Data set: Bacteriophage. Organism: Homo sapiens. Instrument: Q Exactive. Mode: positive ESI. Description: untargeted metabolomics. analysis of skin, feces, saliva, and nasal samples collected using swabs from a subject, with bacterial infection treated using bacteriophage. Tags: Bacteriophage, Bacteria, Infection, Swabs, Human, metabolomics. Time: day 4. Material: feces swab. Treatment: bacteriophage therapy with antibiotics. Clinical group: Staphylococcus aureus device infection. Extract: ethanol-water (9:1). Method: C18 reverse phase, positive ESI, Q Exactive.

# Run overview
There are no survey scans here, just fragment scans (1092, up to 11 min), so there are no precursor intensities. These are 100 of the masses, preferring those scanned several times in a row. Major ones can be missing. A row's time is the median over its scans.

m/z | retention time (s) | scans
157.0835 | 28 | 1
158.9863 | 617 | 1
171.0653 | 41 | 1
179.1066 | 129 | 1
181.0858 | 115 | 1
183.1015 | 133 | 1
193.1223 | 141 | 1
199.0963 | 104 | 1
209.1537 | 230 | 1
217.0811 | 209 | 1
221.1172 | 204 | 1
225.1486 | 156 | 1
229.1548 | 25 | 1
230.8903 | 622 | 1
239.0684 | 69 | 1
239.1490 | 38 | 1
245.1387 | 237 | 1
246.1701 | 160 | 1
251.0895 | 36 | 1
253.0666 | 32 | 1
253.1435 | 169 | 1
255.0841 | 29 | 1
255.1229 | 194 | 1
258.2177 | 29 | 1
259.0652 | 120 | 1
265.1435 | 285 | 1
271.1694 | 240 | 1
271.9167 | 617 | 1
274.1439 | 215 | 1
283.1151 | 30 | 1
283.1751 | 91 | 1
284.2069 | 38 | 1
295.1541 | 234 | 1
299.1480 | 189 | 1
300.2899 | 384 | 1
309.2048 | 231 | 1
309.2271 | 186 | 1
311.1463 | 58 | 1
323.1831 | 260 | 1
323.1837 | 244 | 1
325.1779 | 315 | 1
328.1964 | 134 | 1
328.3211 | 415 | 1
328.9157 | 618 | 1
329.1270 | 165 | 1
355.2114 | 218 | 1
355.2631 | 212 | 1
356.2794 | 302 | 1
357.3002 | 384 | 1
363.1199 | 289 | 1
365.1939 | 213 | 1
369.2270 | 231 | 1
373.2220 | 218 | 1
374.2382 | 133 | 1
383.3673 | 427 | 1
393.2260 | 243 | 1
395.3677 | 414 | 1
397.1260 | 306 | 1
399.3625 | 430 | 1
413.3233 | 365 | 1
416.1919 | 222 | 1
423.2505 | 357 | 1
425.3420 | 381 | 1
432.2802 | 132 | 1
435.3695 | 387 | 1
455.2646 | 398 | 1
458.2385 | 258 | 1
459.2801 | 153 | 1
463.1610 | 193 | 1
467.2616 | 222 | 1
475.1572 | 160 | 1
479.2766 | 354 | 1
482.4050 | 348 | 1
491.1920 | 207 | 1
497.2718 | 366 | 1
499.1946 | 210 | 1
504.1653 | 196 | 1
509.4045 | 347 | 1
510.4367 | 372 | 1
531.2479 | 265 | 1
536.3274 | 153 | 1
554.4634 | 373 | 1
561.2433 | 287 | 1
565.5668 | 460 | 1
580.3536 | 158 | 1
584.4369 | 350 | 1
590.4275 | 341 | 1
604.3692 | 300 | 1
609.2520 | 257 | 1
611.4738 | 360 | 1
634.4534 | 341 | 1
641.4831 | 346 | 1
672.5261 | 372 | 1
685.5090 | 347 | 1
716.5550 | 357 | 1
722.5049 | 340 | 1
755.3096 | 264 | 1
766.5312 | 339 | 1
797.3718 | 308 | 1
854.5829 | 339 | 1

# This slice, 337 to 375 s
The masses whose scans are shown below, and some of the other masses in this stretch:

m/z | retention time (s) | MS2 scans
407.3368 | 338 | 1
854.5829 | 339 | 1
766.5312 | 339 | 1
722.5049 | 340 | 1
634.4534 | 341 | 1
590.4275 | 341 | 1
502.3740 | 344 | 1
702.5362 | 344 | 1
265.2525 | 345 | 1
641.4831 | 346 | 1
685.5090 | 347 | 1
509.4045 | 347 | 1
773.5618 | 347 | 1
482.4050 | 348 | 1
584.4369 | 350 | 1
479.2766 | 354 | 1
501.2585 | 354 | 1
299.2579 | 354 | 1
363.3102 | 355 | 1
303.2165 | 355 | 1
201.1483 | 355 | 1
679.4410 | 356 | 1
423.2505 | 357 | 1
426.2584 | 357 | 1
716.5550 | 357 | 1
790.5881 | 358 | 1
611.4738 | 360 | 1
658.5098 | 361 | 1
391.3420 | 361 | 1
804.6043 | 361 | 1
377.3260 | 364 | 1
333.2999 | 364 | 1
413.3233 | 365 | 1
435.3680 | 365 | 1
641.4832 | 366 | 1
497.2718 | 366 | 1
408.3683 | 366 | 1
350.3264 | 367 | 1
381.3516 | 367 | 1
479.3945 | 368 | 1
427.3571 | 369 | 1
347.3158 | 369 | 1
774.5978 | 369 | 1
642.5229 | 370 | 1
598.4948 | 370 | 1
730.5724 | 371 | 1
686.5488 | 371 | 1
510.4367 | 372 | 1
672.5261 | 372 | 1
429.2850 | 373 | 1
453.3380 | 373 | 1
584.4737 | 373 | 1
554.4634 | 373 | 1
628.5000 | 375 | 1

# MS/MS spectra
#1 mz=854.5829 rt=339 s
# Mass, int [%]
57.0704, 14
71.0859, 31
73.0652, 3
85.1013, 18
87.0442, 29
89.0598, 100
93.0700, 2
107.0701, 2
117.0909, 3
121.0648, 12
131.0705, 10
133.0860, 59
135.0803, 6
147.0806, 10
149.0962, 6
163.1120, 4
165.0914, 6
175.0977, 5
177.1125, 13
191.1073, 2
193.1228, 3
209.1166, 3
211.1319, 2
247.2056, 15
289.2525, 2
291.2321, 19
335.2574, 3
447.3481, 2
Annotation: [M+NH4]+ of C43H80O15; a weak lead is CCCCCCCCCc1ccc(OCCOCCOCCOCCOCCOCCOCCOCCOCCOCCOCCOCCOCCOCCO)cc1 or something close to it. Estimated probability 0.52. Likely class: Phenol ethers.
Structure candidates for C43H80O15 [M+NH4]+, most likely first:
  33% CCCCCCCCCc1ccc(OCCOCCOCCOCCOCCOCCOCCOCCOCCOCCOCCOCCOCCOCCO)cc1
  6% CCC(C)CCC(CC)c1ccc(OCCOCCOCCOCCOCCOCCOCCOCCOCCOCCOCCOCCOCCOCCO)cc1
  4% CCCCCCC(C)(C)c1ccc(OCCOCCOCCOCCOCCOCCOCCOCCOCCOCCOCCOCCOCCOCCO)cc1
  57% none of these
Annotated peaks:
  57.0704 C4H9+
  71.0859 C5H11+
  85.1013 C6H13+
  87.0442 C4H7O2+
  89.0598 C4H9O2+
  121.0648 C8H9O+
  131.0705 C6H11O3+
  133.0860 C6H13O3+
  135.0803 C9H11O+
  147.0806 C10H11O+
  149.0962 C10H13O+
  165.0914 C10H13O2+
  177.1125 C8H17O4+
  247.2056 C17H27O+
  291.2321 C19H31O2+

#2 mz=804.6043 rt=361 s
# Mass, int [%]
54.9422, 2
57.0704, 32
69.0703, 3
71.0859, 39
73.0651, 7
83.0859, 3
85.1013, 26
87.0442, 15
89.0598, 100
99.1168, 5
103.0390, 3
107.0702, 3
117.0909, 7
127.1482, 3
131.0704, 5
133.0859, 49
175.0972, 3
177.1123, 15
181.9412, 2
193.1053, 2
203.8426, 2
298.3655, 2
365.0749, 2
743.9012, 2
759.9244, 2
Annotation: [M+NH4]+ of C40H82O14; a weak lead is CCCCCCCCCCCCCCOCCOCCOCCOCCOCCOCCOCCOCCOCCOCCOCCOCCOCCO or something close to it. Estimated probability 0.52. Likely class: Organooxygen compounds.
Annotated peaks:
  57.0704 C4H9+
  71.0859 C5H11+
  73.0651 C4H9O+
  85.1013 C6H13+
  87.0442 C4H7O2+
  89.0598 C4H9O2+
  99.1168 C7H15+
  117.0909 C6H13O2+
  131.0704 C6H11O3+
  133.0859 C6H13O3+
  177.1123 C8H17O4+

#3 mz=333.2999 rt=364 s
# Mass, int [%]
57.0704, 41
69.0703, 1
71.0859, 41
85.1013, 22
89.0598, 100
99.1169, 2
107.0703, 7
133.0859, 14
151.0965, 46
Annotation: [M+H]+ of C19H40O4; a weak lead is 2-[2-(2-tridecoxyethoxy)ethoxy]ethanol, CCCCCCCCCCCCCOCCOCCOCCO or something close to it. Estimated probability 0.65. Likely class: Organooxygen compounds.
Annotated peaks:
  57.0704 C4H9+
  71.0859 C5H11+
  85.1013 C6H13+
  107.0703 C4H11O3+
  151.0965 C6H15O4+

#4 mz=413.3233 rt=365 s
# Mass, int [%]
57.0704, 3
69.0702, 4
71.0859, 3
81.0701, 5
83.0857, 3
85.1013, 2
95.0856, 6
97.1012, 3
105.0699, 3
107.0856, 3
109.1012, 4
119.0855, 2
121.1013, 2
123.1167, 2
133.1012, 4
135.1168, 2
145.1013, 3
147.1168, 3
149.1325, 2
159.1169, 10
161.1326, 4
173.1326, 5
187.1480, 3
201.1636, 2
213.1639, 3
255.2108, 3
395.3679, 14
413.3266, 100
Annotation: Small ions: 173.1326 C13H17+, 161.1326 C12H17+, 159.1169 C12H15+, 149.1325 C11H17+, 147.1168 C11H15+, 145.1013 C11H13+, 135.1168 C10H15+, 133.1012 C10H13+, 123.1167 C9H15+, 121.1013 C9H13+, 119.0855 C9H11+, 109.1012 C8H13+, 107.0856 C8H11+, 105.0699 C8H9+, 97.1012 C7H13+, 95.0856 C7H11+, 85.1013 C6H13+, 83.0857 C6H11+, 81.0701 C6H9+, 71.0859 C5H11+, 69.0702 C5H9+, 57.0704 C4H9+.

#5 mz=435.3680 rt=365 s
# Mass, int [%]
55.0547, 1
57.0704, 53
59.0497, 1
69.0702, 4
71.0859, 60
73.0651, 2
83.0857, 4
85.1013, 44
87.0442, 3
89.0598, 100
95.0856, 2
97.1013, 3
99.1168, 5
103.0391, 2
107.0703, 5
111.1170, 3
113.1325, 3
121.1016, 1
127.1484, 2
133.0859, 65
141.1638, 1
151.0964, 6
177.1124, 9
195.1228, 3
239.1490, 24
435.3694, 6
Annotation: [M+H]+ of C24H50O6; a weak lead is CCCCCCCCCCCCCCOCCOCCOCCOCCOCCO or something close to it. Estimated probability 0.54. Likely class: Organooxygen compounds.
Annotated peaks:
  57.0704 C4H9+
  69.0702 C5H9+
  71.0859 C5H11+
  85.1013 C6H13+
  99.1168 C7H15+
  107.0703 C4H11O3+
  151.0964 C6H15O4+
  239.1490 C10H23O6+
  435.3694 C24H51O6+ (precursor)

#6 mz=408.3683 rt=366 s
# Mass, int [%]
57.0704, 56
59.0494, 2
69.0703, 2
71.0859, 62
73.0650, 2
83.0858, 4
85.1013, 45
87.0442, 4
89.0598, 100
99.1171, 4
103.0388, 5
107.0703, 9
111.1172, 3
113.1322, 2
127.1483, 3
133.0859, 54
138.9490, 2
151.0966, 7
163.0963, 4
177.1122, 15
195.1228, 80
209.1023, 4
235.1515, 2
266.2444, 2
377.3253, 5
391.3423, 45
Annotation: [M+NH4]+ of C22H46O5; a weak lead is 2-[2-[2-(2-tetradecoxyethoxy)ethoxy]ethoxy]ethanol, CCCCCCCCCCCCCCOCCOCCOCCOCCO or something close to it. Estimated probability 0.69. Likely class: Organooxygen compounds.
Annotated peaks:
  57.0704 C4H9+
  71.0859 C5H11+
  85.1013 C6H13+
  87.0442 C4H7O2+
  99.1171 C7H15+
  103.0388 C4H7O3+
  107.0703 C4H11O3+
  151.0966 C6H15O4+
  163.0963 C7H15O4+
  195.1228 C8H19O5+
  377.3253 C21H45O5+ (loss of CH5N)
  391.3423 C22H47O5+ (loss of NH3)

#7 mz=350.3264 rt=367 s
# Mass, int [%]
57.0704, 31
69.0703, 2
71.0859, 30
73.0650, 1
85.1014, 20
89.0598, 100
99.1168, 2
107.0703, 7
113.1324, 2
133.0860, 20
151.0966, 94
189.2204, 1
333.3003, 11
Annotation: Comes out with scan 3, and the two masses fit one molecule, C19H40O4, as [M+H]+ there and [M+NH4]+ here. [M+NH4]+ of C19H40O4; a weak lead is 2-[2-(2-tridecoxyethoxy)ethoxy]ethanol, CCCCCCCCCCCCCOCCOCCOCCO or something close to it. Estimated probability 0.59. Likely class: Organooxygen compounds.
Annotated peaks:
  57.0704 C4H9+
  71.0859 C5H11+
  85.1014 C6H13+
  107.0703 C4H11O3+
  151.0966 C6H15O4+
  333.3003 C19H41O4+ (loss of NH3)

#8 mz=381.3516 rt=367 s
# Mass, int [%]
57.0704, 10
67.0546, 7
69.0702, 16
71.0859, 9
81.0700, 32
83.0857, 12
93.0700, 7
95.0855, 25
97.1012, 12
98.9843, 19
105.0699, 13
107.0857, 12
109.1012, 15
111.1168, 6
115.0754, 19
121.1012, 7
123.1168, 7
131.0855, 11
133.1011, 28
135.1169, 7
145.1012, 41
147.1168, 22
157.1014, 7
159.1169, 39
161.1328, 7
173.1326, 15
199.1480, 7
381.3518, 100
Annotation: Ion C28H45+, likely [M+H-2H2O]+ of C28H48O2; structure open. Estimated probability 0.82. Likely class: Steroids and steroid derivatives.
Annotated peaks:
  57.0704 C4H9+
  67.0546 C5H7+
  69.0702 C5H9+
  71.0859 C5H11+
  81.0700 C6H9+
  83.0857 C6H11+
  93.0700 C7H9+
  95.0855 C7H11+
  97.1012 C7H13+
  105.0699 C8H9+
  107.0857 C8H11+
  109.1012 C8H13+
  111.1168 C8H15+
  121.1012 C9H13+
  123.1168 C9H15+
  131.0855 C10H11+
  133.1011 C10H13+
  135.1169 C10H15+
  145.1012 C11H13+
  147.1168 C11H15+
  157.1014 C12H13+
  159.1169 C12H15+
  161.1328 C12H17+
  173.1326 C13H17+
  199.1480 C15H19+
  381.3518 C28H45+ (precursor)

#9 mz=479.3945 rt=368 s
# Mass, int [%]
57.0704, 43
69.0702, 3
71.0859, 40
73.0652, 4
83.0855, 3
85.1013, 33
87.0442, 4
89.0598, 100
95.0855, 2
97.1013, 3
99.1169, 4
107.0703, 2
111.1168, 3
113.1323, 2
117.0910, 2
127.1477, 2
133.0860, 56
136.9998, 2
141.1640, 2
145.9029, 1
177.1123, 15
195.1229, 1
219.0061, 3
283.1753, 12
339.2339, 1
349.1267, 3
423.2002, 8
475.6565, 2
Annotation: [M+H]+ of C26H54O7; a weak lead is 3,6,9,12,15,18-Hexaoxadotriacontan-1-ol, CCCCCCCCCCCCCCOCCOCCOCCOCCOCCOCCO or something close to it. Estimated probability 0.66. Likely class: Organooxygen compounds.
Annotated peaks:
  57.0704 C4H9+
  71.0859 C5H11+
  85.1013 C6H13+
  283.1753 C12H27O7+

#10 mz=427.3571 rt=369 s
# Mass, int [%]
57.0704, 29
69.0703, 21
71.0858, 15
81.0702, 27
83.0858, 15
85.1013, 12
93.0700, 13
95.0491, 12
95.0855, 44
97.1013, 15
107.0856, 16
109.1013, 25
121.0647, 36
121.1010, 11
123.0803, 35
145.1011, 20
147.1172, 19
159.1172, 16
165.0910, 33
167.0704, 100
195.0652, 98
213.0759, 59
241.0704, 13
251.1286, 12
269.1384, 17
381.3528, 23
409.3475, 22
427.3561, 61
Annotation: Composition C29H47O2+; not identified further. A better scan would help confirm this. Estimated probability 0.98.
Annotated peaks:
  57.0704 C4H9+
  69.0703 C5H9+
  71.0858 C5H11+
  81.0702 C6H9+
  83.0858 C6H11+
  85.1013 C6H13+
  93.0700 C7H9+
  95.0491 C6H7O+
  95.0855 C7H11+
  97.1013 C7H13+
  107.0856 C8H11+
  109.1013 C8H13+
  121.0647 C8H9O+
  121.1010 C9H13+
  123.0803 C8H11O+
  145.1011 C11H13+
  147.1172 C11H15+
  159.1172 C12H15+
  165.0910 C10H13O2+
  381.3528 C28H45+ (loss of CH2O2)
  409.3475 C29H45O+ (loss of H2O)
  427.3561 C29H47O2+ (precursor)

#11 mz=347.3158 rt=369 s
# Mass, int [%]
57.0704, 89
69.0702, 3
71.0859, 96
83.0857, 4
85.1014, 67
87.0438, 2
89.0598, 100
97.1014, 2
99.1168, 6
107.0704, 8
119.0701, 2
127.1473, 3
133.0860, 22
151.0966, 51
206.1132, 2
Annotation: [M+H]+ of C20H42O4; probably 2-[2-(2-tetradecoxyethoxy)ethoxy]ethanol, CCCCCCCCCCCCCCOCCOCCOCCO or a near isomer. Estimated probability 0.71. Likely class: Organooxygen compounds.
Annotated peaks:
  57.0704 C4H9+
  71.0859 C5H11+
  85.1014 C6H13+
  99.1168 C7H15+
  107.0704 C4H11O3+
  151.0966 C6H15O4+

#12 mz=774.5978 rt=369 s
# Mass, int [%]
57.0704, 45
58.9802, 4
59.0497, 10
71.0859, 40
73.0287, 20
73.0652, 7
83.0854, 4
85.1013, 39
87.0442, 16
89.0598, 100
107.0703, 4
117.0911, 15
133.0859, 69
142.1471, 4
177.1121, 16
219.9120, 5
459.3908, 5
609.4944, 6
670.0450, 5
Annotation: Ion C39H84NO13+, likely [M+NH4]+ of C39H80O13; structure open. Estimated probability 0.78.
Structure candidates for C39H80O13 [M+NH4]+, most likely first:
  8% CCCCCCCCCCCCCCCOCCOCCOCCOCCOCCOCCOCCOCCOCCOCCOCCOCCO
  3% CCCCCCCCCCCCCOCC(C)OCC(C)OCCOCCOCCOCCOCCOCCOCCOCCOCCOCCO (in silico)
  3% CCCCCCCCCCCCOCC(C)OCC(C)OCC(C)OCCOCCOCCOCCOCCOCCOCCOCCOCCO (in silico)
  86% none of these
Annotated peaks:
  57.0704 C4H9+
  59.0497 C3H7O+
  71.0859 C5H11+
  73.0287 C3H5O2+
  73.0652 C4H9O+
  83.0854 C6H11+
  85.1013 C6H13+
  87.0442 C4H7O2+
  89.0598 C4H9O2+
  107.0703 C4H11O3+
  117.0911 C6H13O2+
  133.0859 C6H13O3+
  177.1121 C8H17O4+
  609.4944 C33H69O9+

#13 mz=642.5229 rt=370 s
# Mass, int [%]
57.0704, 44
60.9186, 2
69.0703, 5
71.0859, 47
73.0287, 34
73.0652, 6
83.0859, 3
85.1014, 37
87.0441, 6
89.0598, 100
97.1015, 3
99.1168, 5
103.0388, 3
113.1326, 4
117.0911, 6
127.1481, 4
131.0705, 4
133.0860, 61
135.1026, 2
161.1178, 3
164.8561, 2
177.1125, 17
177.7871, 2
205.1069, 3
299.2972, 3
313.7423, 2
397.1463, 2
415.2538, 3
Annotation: Small ions: 133.0860 C6H13O3+, 117.0911 C6H13O2+, 89.0598 C4H9O2+, 87.0441 C4H7O2+, 85.1014 C6H13+, 73.0652 C4H9O+, 73.0287 C3H5O2+, 71.0859 C5H11+, 57.0704 C4H9+. Commonly read as 133.0860 (polyethylene glycol unit), 89.0598 (polyethylene glycol unit), though other structures fit.

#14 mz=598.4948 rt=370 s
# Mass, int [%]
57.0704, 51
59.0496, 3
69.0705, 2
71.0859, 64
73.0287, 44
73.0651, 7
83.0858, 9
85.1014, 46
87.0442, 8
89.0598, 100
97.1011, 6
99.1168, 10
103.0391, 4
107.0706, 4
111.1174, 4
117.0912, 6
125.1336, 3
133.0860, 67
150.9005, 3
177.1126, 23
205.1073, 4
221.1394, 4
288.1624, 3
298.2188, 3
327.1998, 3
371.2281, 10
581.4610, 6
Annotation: Small ions: 133.0860 C6H13O3+, 117.0912 C6H13O2+, 99.1168 C7H15+, 97.1011 C7H13+, 89.0598 C4H9O2+, 87.0442 C4H7O2+, 85.1014 C6H13+, 83.0858 C6H11+, 73.0651 C4H9O+, 73.0287 C3H5O2+, 71.0859 C5H11+, 57.0704 C4H9+. Commonly read as 133.0860 (polyethylene glycol unit), 89.0598 (polyethylene glycol unit), though other structures fit.

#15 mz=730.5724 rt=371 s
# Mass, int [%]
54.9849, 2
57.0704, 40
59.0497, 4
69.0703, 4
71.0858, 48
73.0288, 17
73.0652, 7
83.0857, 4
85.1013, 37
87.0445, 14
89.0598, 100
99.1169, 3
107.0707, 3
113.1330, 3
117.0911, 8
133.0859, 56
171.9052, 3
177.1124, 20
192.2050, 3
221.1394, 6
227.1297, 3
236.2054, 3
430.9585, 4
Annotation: Small ions: 133.0859 C6H13O3+, 117.0911 C6H13O2+, 89.0598 C4H9O2+, 87.0445 C4H7O2+, 85.1013 C6H13+, 73.0652 C4H9O+, 73.0288 C3H5O2+, 71.0858 C5H11+, 57.0704 C4H9+. Commonly read as 133.0859 (polyethylene glycol unit), 89.0598 (polyethylene glycol unit), though other structures fit.

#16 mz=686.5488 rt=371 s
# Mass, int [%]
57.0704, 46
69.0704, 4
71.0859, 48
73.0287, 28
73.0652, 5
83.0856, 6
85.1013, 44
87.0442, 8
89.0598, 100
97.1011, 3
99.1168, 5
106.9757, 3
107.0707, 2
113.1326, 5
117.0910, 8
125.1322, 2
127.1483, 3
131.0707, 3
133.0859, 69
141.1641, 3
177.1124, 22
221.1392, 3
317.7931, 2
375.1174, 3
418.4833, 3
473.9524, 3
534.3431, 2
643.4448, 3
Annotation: Small ions: 133.0859 C6H13O3+, 117.0910 C6H13O2+, 89.0598 C4H9O2+, 87.0442 C4H7O2+, 85.1013 C6H13+, 83.0856 C6H11+, 73.0652 C4H9O+, 73.0287 C3H5O2+, 71.0859 C5H11+, 57.0704 C4H9+. Commonly read as 133.0859 (polyethylene glycol unit), 89.0598 (polyethylene glycol unit), though other structures fit.

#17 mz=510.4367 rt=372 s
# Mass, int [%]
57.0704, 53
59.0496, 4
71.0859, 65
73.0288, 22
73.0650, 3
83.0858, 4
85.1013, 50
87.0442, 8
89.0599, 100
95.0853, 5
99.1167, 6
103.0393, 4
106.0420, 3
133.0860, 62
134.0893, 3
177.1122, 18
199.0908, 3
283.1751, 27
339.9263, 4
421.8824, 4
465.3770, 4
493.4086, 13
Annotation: [M+NH4]+ of C27H56O7; a weak lead is CCCCCCCCCCCCCCCOCCOCCOCCOCCOCCOCCO or something close to it. Estimated probability 0.64. Likely class: Organooxygen compounds.
Annotated peaks:
  57.0704 C4H9+
  71.0859 C5H11+
  73.0288 C3H5O2+
  85.1013 C6H13+
  87.0442 C4H7O2+
  95.0853 C7H11+
  99.1167 C7H15+
  283.1751 C12H27O7+
  493.4086 C27H57O7+ (loss of NH3)

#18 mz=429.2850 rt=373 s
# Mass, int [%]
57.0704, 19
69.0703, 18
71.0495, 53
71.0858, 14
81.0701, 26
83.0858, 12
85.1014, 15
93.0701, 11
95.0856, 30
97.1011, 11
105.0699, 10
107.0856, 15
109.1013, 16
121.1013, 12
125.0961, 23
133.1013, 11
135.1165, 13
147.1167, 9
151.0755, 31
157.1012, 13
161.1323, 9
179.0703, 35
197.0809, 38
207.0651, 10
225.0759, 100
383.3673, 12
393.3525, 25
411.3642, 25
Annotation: Ion C23H41O7+, likely [M+H]+ of C23H40O7; structure open. Estimated probability 0.70.
Annotated peaks:
  57.0704 C4H9+
  69.0703 C5H9+
  71.0495 C4H7O+
  71.0858 C5H11+
  81.0701 C6H9+
  83.0858 C6H11+
  85.1014 C6H13+
  93.0701 C7H9+
  95.0856 C7H11+
  97.1011 C7H13+
  105.0699 C8H9+
  107.0856 C8H11+
  109.1013 C8H13+
  121.1013 C9H13+
  125.0961 C8H13O+
  133.1013 C10H13+
  135.1165 C10H15+
  147.1167 C11H15+
  151.0755 C9H11O2+
  157.1012 C12H13+
  161.1323 C12H17+
  179.0703 C10H11O3+
  197.0809 C10H13O4+
  207.0651 C11H11O4+
  225.0759 C11H13O5+

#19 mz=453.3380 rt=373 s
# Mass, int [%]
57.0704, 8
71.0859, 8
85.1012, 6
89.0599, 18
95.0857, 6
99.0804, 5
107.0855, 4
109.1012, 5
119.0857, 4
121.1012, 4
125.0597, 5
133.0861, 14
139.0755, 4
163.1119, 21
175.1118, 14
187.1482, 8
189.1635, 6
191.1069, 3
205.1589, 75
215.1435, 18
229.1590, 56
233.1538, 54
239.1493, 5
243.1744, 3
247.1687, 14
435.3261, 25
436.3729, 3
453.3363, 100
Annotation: Composition C30H45O3+; not identified further. A better scan would help confirm this. Estimated probability 0.92.
Annotated peaks:
  57.0704 C4H9+
  71.0859 C5H11+
  85.1012 C6H13+
  95.0857 C7H11+
  99.0804 C6H11O+
  107.0855 C8H11+
  109.1012 C8H13+
  119.0857 C9H11+
  121.1012 C9H13+
  125.0597 C7H9O2+
  139.0755 C8H11O2+
  163.1119 C11H15O+
  175.1118 C12H15O+
  187.1482 C14H19+
  189.1635 C14H21+
  191.1069 C12H15O2+
  205.1589 C14H21O+
  215.1435 C15H19O+
  229.1590 C16H21O+
  233.1538 C15H21O2+
  243.1744 C17H23O+
  247.1687 C16H23O2+
  435.3261 C30H43O2+ (loss of H2O)
  453.3363 C30H45O3+ (precursor)

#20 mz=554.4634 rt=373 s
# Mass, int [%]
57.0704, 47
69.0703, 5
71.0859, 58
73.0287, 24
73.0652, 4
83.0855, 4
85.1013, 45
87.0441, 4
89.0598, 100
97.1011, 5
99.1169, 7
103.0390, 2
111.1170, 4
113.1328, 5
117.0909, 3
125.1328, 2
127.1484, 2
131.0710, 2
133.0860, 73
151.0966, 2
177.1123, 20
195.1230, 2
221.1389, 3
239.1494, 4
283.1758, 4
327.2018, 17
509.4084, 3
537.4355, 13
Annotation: [M+NH4]+ of C29H60O8; a weak lead is CCCCCCCCCCCCCCCOCCOCCOCCOCCOCCOCCOCCO or something close to it. Estimated probability 0.64. Likely class: Organooxygen compounds.
Annotated peaks:
  57.0704 C4H9+
  69.0703 C5H9+
  71.0859 C5H11+
  73.0287 C3H5O2+
  83.0855 C6H11+
  85.1013 C6H13+
  87.0441 C4H7O2+
  97.1011 C7H13+
  99.1169 C7H15+
  113.1328 C8H17+
  327.2018 C14H31O8+
  537.4355 C29H61O8+ (loss of NH3)

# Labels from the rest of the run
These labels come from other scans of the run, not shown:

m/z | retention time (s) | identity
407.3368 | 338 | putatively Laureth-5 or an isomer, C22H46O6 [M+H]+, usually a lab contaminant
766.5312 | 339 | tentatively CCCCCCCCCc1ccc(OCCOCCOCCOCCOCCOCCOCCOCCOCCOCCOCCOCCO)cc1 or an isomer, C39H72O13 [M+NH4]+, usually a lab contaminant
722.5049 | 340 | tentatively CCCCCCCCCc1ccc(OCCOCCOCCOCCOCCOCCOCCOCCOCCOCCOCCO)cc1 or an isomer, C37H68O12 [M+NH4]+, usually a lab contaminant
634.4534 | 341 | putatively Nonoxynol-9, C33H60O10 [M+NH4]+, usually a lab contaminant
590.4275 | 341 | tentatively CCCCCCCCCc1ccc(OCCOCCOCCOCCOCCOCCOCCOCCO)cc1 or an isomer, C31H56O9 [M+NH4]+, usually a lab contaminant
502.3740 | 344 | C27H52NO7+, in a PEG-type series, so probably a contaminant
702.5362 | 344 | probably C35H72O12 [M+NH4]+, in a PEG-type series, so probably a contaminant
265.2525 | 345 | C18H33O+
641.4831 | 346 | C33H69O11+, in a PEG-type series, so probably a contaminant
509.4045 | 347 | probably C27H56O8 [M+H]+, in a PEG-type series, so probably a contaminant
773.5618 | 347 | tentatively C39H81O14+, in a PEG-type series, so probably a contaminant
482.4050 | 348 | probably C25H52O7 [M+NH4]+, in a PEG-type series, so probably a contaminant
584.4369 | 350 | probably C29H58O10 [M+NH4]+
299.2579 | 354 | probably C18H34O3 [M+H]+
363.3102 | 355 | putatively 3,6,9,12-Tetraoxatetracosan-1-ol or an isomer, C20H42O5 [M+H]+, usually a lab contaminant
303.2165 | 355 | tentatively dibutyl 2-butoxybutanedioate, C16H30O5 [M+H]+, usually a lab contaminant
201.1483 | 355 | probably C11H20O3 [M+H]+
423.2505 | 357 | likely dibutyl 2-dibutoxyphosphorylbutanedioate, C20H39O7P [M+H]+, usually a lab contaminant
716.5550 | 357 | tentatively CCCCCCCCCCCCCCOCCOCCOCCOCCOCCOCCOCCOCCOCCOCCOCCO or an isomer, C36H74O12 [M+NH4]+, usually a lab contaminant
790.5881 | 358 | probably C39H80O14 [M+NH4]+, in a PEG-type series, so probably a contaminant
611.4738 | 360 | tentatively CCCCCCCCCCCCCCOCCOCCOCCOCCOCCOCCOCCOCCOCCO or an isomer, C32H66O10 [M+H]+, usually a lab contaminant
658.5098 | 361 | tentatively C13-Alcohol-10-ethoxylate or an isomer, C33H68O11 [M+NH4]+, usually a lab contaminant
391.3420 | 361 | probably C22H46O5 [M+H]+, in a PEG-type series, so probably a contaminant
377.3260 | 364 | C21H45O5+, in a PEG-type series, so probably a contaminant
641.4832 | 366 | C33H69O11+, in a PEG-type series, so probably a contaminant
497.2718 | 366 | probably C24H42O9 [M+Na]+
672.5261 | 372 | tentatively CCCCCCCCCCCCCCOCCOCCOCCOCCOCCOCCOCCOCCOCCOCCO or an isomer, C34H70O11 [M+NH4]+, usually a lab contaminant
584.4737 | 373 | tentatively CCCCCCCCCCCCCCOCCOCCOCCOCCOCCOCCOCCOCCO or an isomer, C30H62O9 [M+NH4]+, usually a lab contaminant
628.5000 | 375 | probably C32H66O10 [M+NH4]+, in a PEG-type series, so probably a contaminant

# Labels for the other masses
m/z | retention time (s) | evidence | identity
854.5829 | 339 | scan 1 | tentatively CCCCCCCCCc1ccc(OCCOCCOCCOCCOCCOCCOCCOCCOCCOCCOCCOCCOCCOCCO)cc1 or an isomer, C43H80O15 [M+NH4]+, usually a lab contaminant
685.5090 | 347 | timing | probably [M+H]+ of the molecule that gives 702.5362 (C35H72O12), in a PEG-type series, so probably a contaminant
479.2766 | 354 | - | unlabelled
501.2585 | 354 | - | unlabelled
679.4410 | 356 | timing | probably [M+K]+ of the molecule that gives 658.5098 (tentatively C13-Alcohol-10-ethoxylate or an isomer), usually a lab contaminant
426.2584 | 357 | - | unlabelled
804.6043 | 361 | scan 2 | tentatively CCCCCCCCCCCCCCOCCOCCOCCOCCOCCOCCOCCOCCOCCOCCOCCOCCOCCO or an isomer, C40H82O14 [M+NH4]+, usually a lab contaminant
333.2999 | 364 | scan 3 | tentatively 2-[2-(2-tridecoxyethoxy)ethoxy]ethanol or an isomer, C19H40O4 [M+H]+, usually a lab contaminant
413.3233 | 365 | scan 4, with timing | probably [M+Na]+ of the molecule that gives 408.3683 (C22H46O5), usually a lab contaminant
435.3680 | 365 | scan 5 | tentatively CCCCCCCCCCCCCCOCCOCCOCCOCCOCCO or an isomer, C24H50O6 [M+H]+, usually a lab contaminant
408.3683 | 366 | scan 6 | tentatively 2-[2-[2-(2-tetradecoxyethoxy)ethoxy]ethoxy]ethanol or an isomer, C22H46O5 [M+NH4]+, usually a lab contaminant
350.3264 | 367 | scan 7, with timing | probably [M+NH4]+ of the molecule that gives 333.2999 (tentatively 2-[2-(2-tridecoxyethoxy)ethoxy]ethanol or an isomer), usually a lab contaminant
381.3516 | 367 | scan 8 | probably C28H48O2 [M+H-2H2O]+
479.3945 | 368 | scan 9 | tentatively 3,6,9,12,15,18-Hexaoxadotriacontan-1-ol or an isomer, C26H54O7 [M+H]+, usually a lab contaminant
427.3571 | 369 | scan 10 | probably C29H47O2+
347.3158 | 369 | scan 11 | likely 2-[2-(2-tetradecoxyethoxy)ethoxy]ethanol or an isomer, C20H42O4 [M+H]+, usually a lab contaminant
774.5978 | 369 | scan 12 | probably C39H80O13 [M+NH4]+
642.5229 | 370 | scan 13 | unlabelled
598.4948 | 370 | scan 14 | unlabelled
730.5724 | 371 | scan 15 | unlabelled
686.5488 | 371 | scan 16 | unlabelled
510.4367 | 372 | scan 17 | tentatively CCCCCCCCCCCCCCCOCCOCCOCCOCCOCCOCCO or an isomer, C27H56O7 [M+NH4]+, usually a lab contaminant
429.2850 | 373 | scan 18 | probably C23H40O7 [M+H]+
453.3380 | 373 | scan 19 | probably C30H45O3+
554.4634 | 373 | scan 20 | tentatively CCCCCCCCCCCCCCCOCCOCCOCCOCCOCCOCCOCCO or an isomer, C29H60O8 [M+NH4]+, usually a lab contaminant

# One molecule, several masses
- At 344 s, 2 masses probably come from one molecule, C35H72O12, in a PEG-type series, so probably a contaminant: 702.5362 [M+NH4]+ and 685.5090 [M+H]+.
- At 361 s, 2 masses probably come from one molecule, tentatively C13-Alcohol-10-ethoxylate or an isomer (C33H68O11), usually a lab contaminant: 658.5098 [M+NH4]+ and 679.4410 [M+K]+.
- At 364 s, 2 masses probably come from one molecule, tentatively 2-[2-(2-tridecoxyethoxy)ethoxy]ethanol or an isomer (C19H40O4), usually a lab contaminant: 333.2999 [M+H]+ and 350.3264 [M+NH4]+.
- At 366 s, 2 masses probably come from one molecule, tentatively 2-[2-[2-(2-tetradecoxyethoxy)ethoxy]ethoxy]ethanol or an isomer (C22H46O5), usually a lab contaminant: 408.3683 [M+NH4]+ and 413.3233 [M+Na]+.